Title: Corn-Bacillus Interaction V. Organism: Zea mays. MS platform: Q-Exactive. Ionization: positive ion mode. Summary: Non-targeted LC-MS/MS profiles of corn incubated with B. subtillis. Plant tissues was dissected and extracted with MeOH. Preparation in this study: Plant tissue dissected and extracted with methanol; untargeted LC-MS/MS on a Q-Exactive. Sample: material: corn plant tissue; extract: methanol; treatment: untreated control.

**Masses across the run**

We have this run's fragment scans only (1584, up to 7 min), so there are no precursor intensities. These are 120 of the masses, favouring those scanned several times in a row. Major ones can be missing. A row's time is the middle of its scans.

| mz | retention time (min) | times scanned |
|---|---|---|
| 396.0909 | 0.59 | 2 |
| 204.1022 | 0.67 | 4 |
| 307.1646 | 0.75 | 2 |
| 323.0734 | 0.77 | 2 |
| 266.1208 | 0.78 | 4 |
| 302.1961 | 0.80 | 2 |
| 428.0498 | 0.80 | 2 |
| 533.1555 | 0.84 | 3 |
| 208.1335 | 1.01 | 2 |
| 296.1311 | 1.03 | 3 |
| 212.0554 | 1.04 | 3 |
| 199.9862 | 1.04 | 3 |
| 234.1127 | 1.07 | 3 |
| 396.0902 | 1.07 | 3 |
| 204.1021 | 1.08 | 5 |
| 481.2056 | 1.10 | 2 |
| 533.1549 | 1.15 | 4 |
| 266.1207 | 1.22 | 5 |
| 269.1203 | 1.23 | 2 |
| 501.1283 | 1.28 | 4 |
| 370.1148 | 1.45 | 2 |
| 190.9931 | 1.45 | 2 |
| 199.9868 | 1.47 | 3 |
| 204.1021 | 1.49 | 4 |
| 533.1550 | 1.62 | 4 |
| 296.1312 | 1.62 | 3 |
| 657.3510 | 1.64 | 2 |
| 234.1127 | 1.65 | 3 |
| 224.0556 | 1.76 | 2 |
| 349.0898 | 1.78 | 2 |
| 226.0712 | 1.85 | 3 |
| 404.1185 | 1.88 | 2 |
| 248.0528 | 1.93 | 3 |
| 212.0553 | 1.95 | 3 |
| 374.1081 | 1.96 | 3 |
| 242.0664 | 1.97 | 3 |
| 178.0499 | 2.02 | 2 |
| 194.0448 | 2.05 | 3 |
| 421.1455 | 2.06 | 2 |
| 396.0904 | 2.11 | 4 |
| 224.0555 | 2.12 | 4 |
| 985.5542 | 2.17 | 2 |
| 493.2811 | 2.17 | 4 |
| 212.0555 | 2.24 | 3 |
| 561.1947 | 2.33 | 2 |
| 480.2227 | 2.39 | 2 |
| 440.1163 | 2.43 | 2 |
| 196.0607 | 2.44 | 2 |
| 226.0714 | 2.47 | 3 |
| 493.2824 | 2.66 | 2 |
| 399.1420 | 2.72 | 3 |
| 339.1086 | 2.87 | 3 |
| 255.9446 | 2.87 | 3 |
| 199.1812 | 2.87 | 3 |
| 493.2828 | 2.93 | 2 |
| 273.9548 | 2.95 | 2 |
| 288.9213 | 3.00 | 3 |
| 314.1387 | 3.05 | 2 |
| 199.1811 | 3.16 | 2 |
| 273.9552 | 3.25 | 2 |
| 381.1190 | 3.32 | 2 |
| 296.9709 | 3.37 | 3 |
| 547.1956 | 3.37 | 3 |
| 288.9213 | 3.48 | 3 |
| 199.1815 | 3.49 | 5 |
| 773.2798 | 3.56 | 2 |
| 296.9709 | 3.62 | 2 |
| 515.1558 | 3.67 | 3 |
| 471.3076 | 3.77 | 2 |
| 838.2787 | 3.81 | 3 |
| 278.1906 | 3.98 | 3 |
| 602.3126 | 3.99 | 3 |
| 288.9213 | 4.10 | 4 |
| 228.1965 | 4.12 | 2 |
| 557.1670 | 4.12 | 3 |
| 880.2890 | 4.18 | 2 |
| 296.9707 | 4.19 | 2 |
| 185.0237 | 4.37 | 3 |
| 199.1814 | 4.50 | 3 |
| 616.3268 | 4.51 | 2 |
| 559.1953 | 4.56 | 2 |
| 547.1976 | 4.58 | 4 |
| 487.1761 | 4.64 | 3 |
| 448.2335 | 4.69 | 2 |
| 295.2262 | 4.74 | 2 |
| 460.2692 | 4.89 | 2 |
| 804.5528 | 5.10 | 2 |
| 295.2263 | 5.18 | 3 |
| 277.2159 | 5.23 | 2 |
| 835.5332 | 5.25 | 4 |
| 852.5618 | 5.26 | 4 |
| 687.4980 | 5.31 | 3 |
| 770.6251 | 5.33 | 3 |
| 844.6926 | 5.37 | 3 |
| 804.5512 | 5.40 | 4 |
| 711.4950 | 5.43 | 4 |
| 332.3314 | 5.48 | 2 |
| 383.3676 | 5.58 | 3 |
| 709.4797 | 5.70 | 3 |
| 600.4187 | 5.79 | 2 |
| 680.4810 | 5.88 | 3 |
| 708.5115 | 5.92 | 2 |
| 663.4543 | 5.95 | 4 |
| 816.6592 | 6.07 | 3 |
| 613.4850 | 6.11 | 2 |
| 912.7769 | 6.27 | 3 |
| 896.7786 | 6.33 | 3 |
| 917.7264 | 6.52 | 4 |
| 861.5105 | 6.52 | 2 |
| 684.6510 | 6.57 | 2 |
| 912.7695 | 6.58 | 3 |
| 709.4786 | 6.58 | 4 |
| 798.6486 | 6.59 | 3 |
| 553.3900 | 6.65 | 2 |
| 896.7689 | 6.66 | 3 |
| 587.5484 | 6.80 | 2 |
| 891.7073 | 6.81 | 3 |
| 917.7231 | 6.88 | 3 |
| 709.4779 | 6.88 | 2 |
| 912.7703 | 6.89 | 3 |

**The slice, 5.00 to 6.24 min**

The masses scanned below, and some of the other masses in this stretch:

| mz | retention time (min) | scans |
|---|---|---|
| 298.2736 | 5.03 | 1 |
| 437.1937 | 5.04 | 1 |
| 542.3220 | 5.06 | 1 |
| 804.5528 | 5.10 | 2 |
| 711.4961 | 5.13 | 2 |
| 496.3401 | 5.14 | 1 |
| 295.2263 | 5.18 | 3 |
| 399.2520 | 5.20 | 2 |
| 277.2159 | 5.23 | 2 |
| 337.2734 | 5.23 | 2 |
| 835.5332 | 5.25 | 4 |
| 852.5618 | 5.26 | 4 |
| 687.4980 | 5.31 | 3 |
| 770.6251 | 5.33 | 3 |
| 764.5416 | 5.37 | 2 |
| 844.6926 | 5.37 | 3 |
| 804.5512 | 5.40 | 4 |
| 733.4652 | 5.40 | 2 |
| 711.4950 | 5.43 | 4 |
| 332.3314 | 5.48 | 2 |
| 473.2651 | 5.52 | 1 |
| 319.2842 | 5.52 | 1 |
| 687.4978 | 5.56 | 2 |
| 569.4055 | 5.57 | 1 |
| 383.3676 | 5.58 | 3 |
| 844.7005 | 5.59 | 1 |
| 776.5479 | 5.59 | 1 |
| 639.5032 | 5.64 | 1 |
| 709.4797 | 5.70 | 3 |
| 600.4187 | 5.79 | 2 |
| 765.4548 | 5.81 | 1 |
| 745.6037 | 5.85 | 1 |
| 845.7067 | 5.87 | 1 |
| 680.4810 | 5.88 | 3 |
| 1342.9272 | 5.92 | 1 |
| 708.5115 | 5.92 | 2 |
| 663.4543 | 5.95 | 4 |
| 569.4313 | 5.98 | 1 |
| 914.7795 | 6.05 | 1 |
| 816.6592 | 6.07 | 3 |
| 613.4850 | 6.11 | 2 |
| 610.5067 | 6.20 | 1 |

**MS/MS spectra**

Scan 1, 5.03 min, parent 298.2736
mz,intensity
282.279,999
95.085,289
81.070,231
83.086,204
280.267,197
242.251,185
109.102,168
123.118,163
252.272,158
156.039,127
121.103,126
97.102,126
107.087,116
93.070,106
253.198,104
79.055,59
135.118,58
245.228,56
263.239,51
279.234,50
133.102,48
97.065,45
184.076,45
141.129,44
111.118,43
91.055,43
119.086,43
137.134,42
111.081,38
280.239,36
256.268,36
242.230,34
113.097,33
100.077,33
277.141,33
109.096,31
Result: Ion formula C18H36NO2+; adduct and structure open. A better scan would help confirm this.

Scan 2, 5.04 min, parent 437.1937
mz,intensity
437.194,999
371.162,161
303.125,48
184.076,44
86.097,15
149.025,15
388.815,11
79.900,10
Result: Ion formula probably C24H30NaO6+. A better scan would help confirm this.
Chance of each structure for C24H30O6 [M+Na]+:
- Dimethyldibenzylidene sorbitol, Cc1ccc(C2OC3COC(c4ccc(C)c(C)c4)OC3C(C(O)CO)O2)cc1C 0.07
- CCc1ccc(C2OC3COC(c4ccc(CC)cc4)OC3C(C(O)CO)O2)cc1 0.03
- none of these 0.90

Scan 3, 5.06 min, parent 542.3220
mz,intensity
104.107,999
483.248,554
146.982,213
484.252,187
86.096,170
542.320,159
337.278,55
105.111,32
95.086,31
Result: Likely formula C26H50NO7P ([M+Na]+, ion C26H50NNaO7P+). Class: Glycerophospholipids.
Assigned peaks:
- 86.096: C5H12N+
- 104.107: C5H14NO+
- 146.982: C2H5NaO4P+
- 483.248: C23H41NaO7P+ loss of C3H9N
- 542.320: C26H50NNaO7P+ (precursor)

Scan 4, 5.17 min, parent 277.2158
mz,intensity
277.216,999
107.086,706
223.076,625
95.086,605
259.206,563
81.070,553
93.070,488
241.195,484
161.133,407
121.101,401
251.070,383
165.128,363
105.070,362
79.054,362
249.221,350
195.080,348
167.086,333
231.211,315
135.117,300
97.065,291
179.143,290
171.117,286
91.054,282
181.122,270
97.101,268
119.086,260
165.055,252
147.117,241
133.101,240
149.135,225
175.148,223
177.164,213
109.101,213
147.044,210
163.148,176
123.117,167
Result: Ion formula C18H29O2+; adduct and structure open. Possibly formed in the source.
Assigned peaks:
- 79.054: C6H7+
- 81.070: C6H9+
- 91.054: C7H7+
- 93.070: C7H9+
- 95.086: C7H11+
- 97.065: C6H9O+
- 97.101: C7H13+
- 105.070: C8H9+
- 107.086: C8H11+
- 109.101: C8H13+
- 119.086: C9H11+
- 121.101: C9H13+
- 123.117: C9H15+
- 133.101: C10H13+
- 135.117: C10H15+
- 147.117: C11H15+
- 161.133: C12H17+
- 163.148: C12H19+
- 165.128: C11H17O+
- 175.148: C13H19+
- 177.164: C13H21+
- 179.143: C12H19O+ loss of C6H10O
- 181.122: C11H17O2+ loss of C7H12
- 231.211: C17H27+ loss of CH2O2
- 241.195: C18H25+ loss of 2 H2O
- 249.221: C17H29O+ loss of CO
- 259.206: C18H27O+ loss of H2O
- 277.216: C18H29O2+ (precursor)

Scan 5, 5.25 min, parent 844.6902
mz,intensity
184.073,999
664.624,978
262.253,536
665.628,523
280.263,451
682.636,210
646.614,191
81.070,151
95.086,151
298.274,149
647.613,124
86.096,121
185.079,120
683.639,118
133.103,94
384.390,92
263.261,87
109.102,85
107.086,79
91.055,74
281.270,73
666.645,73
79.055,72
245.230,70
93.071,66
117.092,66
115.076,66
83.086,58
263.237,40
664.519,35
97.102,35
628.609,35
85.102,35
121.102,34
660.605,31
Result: Mass differences fit C6H10O5 to 682.636. Low-mass fragments fit 95.086 C7H11+, 86.096 C5H12N+, 83.086 C6H11+, 81.070 C6H9+. No formula scored well. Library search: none.

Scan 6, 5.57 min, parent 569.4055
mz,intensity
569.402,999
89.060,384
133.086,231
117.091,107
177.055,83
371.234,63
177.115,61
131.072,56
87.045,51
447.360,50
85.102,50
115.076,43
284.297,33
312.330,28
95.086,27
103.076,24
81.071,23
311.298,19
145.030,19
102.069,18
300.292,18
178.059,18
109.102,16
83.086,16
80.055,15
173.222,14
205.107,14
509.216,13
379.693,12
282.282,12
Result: Ion formula probably C30H58NaO8+. This ion alone may not settle the call.
Assigned peaks:
- 81.071: C6H9+
- 83.086: C6H11+
- 85.102: C6H13+
- 95.086: C7H11+
- 103.076: C5H11O2+
- 109.102: C8H13+
- 115.076: C6H11O2+
- 117.091: C6H13O2+
- 177.055: C10H9O3+
- 569.402: C30H58NaO8+ (precursor)

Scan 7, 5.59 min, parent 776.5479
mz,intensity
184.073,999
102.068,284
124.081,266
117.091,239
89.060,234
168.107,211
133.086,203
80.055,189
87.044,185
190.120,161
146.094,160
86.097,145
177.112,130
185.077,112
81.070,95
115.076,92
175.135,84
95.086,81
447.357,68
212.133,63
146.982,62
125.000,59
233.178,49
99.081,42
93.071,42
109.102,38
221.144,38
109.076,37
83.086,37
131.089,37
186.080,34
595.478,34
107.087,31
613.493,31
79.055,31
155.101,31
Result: Low-mass fragments fit 133.086 C6H13O3+, 117.091 C6H13O2+, 115.076 C6H11O2+, 95.086 C7H11+, 89.060 C4H9O2+, 87.044 C4H7O2+, 86.097 C5H12N+, 81.070 C6H9+. No formula scored well. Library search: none.

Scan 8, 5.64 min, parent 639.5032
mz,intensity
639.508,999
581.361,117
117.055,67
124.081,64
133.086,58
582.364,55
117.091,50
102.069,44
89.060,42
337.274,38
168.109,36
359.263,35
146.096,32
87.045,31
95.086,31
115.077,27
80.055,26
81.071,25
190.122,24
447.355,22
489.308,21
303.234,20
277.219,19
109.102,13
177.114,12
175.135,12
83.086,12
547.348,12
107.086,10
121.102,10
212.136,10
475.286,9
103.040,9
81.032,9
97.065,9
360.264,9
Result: Low-mass fragments fit 133.086 C6H13O3+, 117.091 C6H13O2+, 117.055 C5H9O3+, 107.086 C8H11+, 97.065 C6H9O+, 89.060 C4H9O2+. No formula scored well. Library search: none.

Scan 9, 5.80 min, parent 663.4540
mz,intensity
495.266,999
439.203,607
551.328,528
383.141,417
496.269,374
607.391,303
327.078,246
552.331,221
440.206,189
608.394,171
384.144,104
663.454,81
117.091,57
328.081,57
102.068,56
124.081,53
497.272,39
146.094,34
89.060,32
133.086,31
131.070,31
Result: [M+H]+, C42H63O4P, CC(C)(C)c1ccc(OP(=O)(Oc2ccc(C(C)(C)C)cc2C(C)(C)C)Oc2ccc(C(C)(C)C)cc2C(C)(C)C)c(C(C)(C)C)c1, Tris(2,4-di-tert-butylphenyl)phosphate [level 2]. Class: Organic acids and derivatives > Organic phosphoric acids and derivatives.
Assigned peaks:
- 327.078: C18H16O4P+
- 383.141: C22H24O4P+
- 439.203: C26H32O4P+
- 495.266: C30H40O4P+
- 551.328: C34H48O4P+
- 607.391: C38H56O4P+ loss of C4H8
- 663.454: C42H64O4P+ (precursor)

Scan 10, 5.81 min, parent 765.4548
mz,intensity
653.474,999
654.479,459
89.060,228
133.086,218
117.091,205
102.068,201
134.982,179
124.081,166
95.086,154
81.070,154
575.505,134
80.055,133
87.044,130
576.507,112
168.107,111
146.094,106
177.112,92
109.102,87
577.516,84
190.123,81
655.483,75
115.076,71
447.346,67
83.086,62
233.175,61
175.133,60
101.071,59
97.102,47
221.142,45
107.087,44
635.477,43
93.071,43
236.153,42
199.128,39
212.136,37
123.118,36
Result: Low-mass fragments fit 133.086 C6H13O3+, 117.091 C6H13O2+, 115.076 C6H11O2+, 101.071 C4H9N2O+, 95.086 C7H11+, 89.060 C4H9O2+, 87.044 C4H7O2+, 83.086 C6H11+, 81.070 C6H9+. No formula scored well. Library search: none.

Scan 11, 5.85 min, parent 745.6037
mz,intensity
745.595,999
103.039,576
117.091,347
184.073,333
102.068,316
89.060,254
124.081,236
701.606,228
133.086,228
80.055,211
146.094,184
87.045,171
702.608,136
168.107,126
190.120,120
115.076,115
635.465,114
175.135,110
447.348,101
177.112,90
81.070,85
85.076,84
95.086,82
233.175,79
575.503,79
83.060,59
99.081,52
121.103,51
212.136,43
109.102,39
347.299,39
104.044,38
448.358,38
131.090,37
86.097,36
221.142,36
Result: Low-mass fragments fit 133.086 C6H13O3+, 117.091 C6H13O2+, 115.076 C6H11O2+, 103.039 C4H7O3+, 95.086 C7H11+, 89.060 C4H9O2+, 85.076 C4H9N2+, 83.060 C4H7N2+, 81.070 C6H9+. No formula scored well. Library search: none.

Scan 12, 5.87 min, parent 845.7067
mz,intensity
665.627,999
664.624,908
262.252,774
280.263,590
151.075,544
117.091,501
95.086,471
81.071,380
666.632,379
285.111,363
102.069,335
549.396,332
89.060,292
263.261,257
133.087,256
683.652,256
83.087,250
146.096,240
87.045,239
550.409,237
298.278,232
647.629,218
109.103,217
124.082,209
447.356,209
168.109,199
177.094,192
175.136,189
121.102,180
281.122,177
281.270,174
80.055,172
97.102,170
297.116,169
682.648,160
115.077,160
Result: Mass differences fit C6H10O5 to 683.652. Low-mass fragments fit 117.091 C6H13O2+, 95.086 C7H11+, 89.060 C4H9O2+. No formula scored well. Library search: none.

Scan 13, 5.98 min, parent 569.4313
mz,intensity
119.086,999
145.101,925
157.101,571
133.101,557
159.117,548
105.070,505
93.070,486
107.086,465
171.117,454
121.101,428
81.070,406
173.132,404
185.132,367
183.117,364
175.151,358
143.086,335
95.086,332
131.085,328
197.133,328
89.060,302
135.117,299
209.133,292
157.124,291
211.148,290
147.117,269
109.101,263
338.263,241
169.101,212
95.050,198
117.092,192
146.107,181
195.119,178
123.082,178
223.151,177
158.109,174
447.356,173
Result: Low-mass fragments fit 173.132 C13H17+, 171.117 C13H15+, 169.101 C13H13+, 159.117 C12H15+, 157.101 C12H13+, 147.117 C11H15+, 145.101 C11H13+, 143.086 C11H11+, 135.117 C10H15+, 133.101 C10H13+, 131.085 C10H11+, 121.101 C9H13+, 119.086 C9H11+, 109.101 C8H13+, 107.086 C8H11+, 105.070 C8H9+, 95.086 C7H11+, 93.070 C7H9+, 89.060 C4H9O2+, 81.070 C6H9+. No formula scored well. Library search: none.

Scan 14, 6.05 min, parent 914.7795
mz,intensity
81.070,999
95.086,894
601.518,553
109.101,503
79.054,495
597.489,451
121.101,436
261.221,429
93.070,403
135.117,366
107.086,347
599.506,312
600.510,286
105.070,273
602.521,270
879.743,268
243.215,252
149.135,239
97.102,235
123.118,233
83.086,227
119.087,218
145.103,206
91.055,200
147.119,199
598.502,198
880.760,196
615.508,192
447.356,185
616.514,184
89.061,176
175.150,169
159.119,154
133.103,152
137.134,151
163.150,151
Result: Ion formula probably C57H104NO7+. This ion alone may not settle the call.
Assigned peaks:
- 79.054: C6H7+
- 81.070: C6H9+
- 83.086: C6H11+
- 91.055: C7H7+
- 93.070: C7H9+
- 95.086: C7H11+
- 97.102: C7H13+
- 105.070: C8H9+
- 107.086: C8H11+
- 109.101: C8H13+
- 121.101: C9H13+
- 135.117: C10H15+
- 261.221: C18H29O+
- 597.489: C39H65O4+
- 599.506: C39H67O4+
- 600.510: C39H68O4+•
- 601.518: C39H69O4+
- 616.514: C35H70NO7+
- 879.743: C57H99O6+ loss of H2O + NH3

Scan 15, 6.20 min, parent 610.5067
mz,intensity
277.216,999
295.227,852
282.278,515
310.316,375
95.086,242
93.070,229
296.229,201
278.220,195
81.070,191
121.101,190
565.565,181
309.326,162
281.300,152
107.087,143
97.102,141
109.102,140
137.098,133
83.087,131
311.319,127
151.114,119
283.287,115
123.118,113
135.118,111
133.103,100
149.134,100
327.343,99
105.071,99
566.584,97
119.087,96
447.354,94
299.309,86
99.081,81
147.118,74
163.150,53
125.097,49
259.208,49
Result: Ion formula C36H68NO6+; adduct and structure open. A better scan would help confirm this.
Assigned peaks:
- 81.070: C6H9+
- 83.087: C6H11+
- 93.070: C7H9+
- 95.086: C7H11+
- 99.081: C6H11O+
- 121.101: C9H13+
- 125.097: C8H13O+
- 277.216: C18H29O2+
- 282.278: C18H36NO+
- 295.227: C18H31O3+

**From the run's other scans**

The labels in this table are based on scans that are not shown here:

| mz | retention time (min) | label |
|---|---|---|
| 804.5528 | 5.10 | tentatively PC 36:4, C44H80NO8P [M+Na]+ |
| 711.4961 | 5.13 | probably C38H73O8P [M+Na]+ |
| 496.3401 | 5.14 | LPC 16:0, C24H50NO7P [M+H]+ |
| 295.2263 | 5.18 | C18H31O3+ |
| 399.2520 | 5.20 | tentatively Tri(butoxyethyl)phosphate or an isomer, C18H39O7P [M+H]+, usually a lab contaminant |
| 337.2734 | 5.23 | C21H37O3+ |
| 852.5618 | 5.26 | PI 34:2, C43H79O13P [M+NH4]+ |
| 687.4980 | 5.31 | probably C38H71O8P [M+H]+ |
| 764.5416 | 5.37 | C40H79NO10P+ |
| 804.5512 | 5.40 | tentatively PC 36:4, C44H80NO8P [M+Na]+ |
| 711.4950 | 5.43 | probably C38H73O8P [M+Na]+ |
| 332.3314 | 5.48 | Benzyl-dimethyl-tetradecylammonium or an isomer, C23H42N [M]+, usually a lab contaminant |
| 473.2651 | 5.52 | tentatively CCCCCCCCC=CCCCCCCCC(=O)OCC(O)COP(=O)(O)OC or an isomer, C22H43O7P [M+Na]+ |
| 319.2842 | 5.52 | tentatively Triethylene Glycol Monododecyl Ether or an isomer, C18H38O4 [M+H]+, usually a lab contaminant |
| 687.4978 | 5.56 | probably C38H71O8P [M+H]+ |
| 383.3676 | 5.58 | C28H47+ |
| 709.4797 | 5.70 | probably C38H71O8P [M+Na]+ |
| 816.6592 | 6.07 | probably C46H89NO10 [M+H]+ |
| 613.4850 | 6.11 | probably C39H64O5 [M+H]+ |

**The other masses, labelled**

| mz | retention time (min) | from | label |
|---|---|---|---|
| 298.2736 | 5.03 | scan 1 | probably C18H36NO2+ |
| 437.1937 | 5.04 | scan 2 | tentatively C24H30NaO6+ |
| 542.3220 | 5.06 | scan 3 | probably C26H50NO7P [M+Na]+ |
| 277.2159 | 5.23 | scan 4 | C18H29O2+ |
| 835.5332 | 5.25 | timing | probably [M+H]+ of the molecule that gives 852.5618 (PI 34:2) |
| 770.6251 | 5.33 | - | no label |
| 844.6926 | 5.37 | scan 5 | no label |
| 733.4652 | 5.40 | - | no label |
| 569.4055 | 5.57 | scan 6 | tentatively C30H58NaO8+ |
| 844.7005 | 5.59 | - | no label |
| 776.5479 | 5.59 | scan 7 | no label |
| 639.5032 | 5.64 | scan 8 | no label |
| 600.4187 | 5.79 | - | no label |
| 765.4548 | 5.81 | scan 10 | no label |
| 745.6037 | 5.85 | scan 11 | no label |
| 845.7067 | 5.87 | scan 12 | no label |
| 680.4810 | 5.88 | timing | probably [M+NH4]+ of the molecule that gives 663.4543 (putatively Tris(2,4-di-tert-butylphenyl)phosphate), usually a lab contaminant |
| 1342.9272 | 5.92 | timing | probably [2M+NH4]+ of the molecule that gives 663.4543 (putatively Tris(2,4-di-tert-butylphenyl)phosphate), usually a lab contaminant |
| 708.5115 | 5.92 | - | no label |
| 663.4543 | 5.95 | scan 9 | putatively Tris(2,4-di-tert-butylphenyl)phosphate, C42H63O4P [M+H]+, usually a lab contaminant |
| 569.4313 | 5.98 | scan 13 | no label |
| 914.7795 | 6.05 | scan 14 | tentatively C57H104NO7+ |
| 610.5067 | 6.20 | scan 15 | probably C36H68NO6+ |

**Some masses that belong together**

- At 5.26 min, 2 masses probably come from one molecule, PI 34:2 (C43H79O13P): 852.5618 [M+NH4]+ and 835.5332 [M+H]+.
- At 5.95 min, 3 masses probably come from one molecule, putatively Tris(2,4-di-tert-butylphenyl)phosphate (C42H63O4P), usually a lab contaminant: 663.4543 [M+H]+, 680.4810 [M+NH4]+ and 1342.9272 [2M+NH4]+.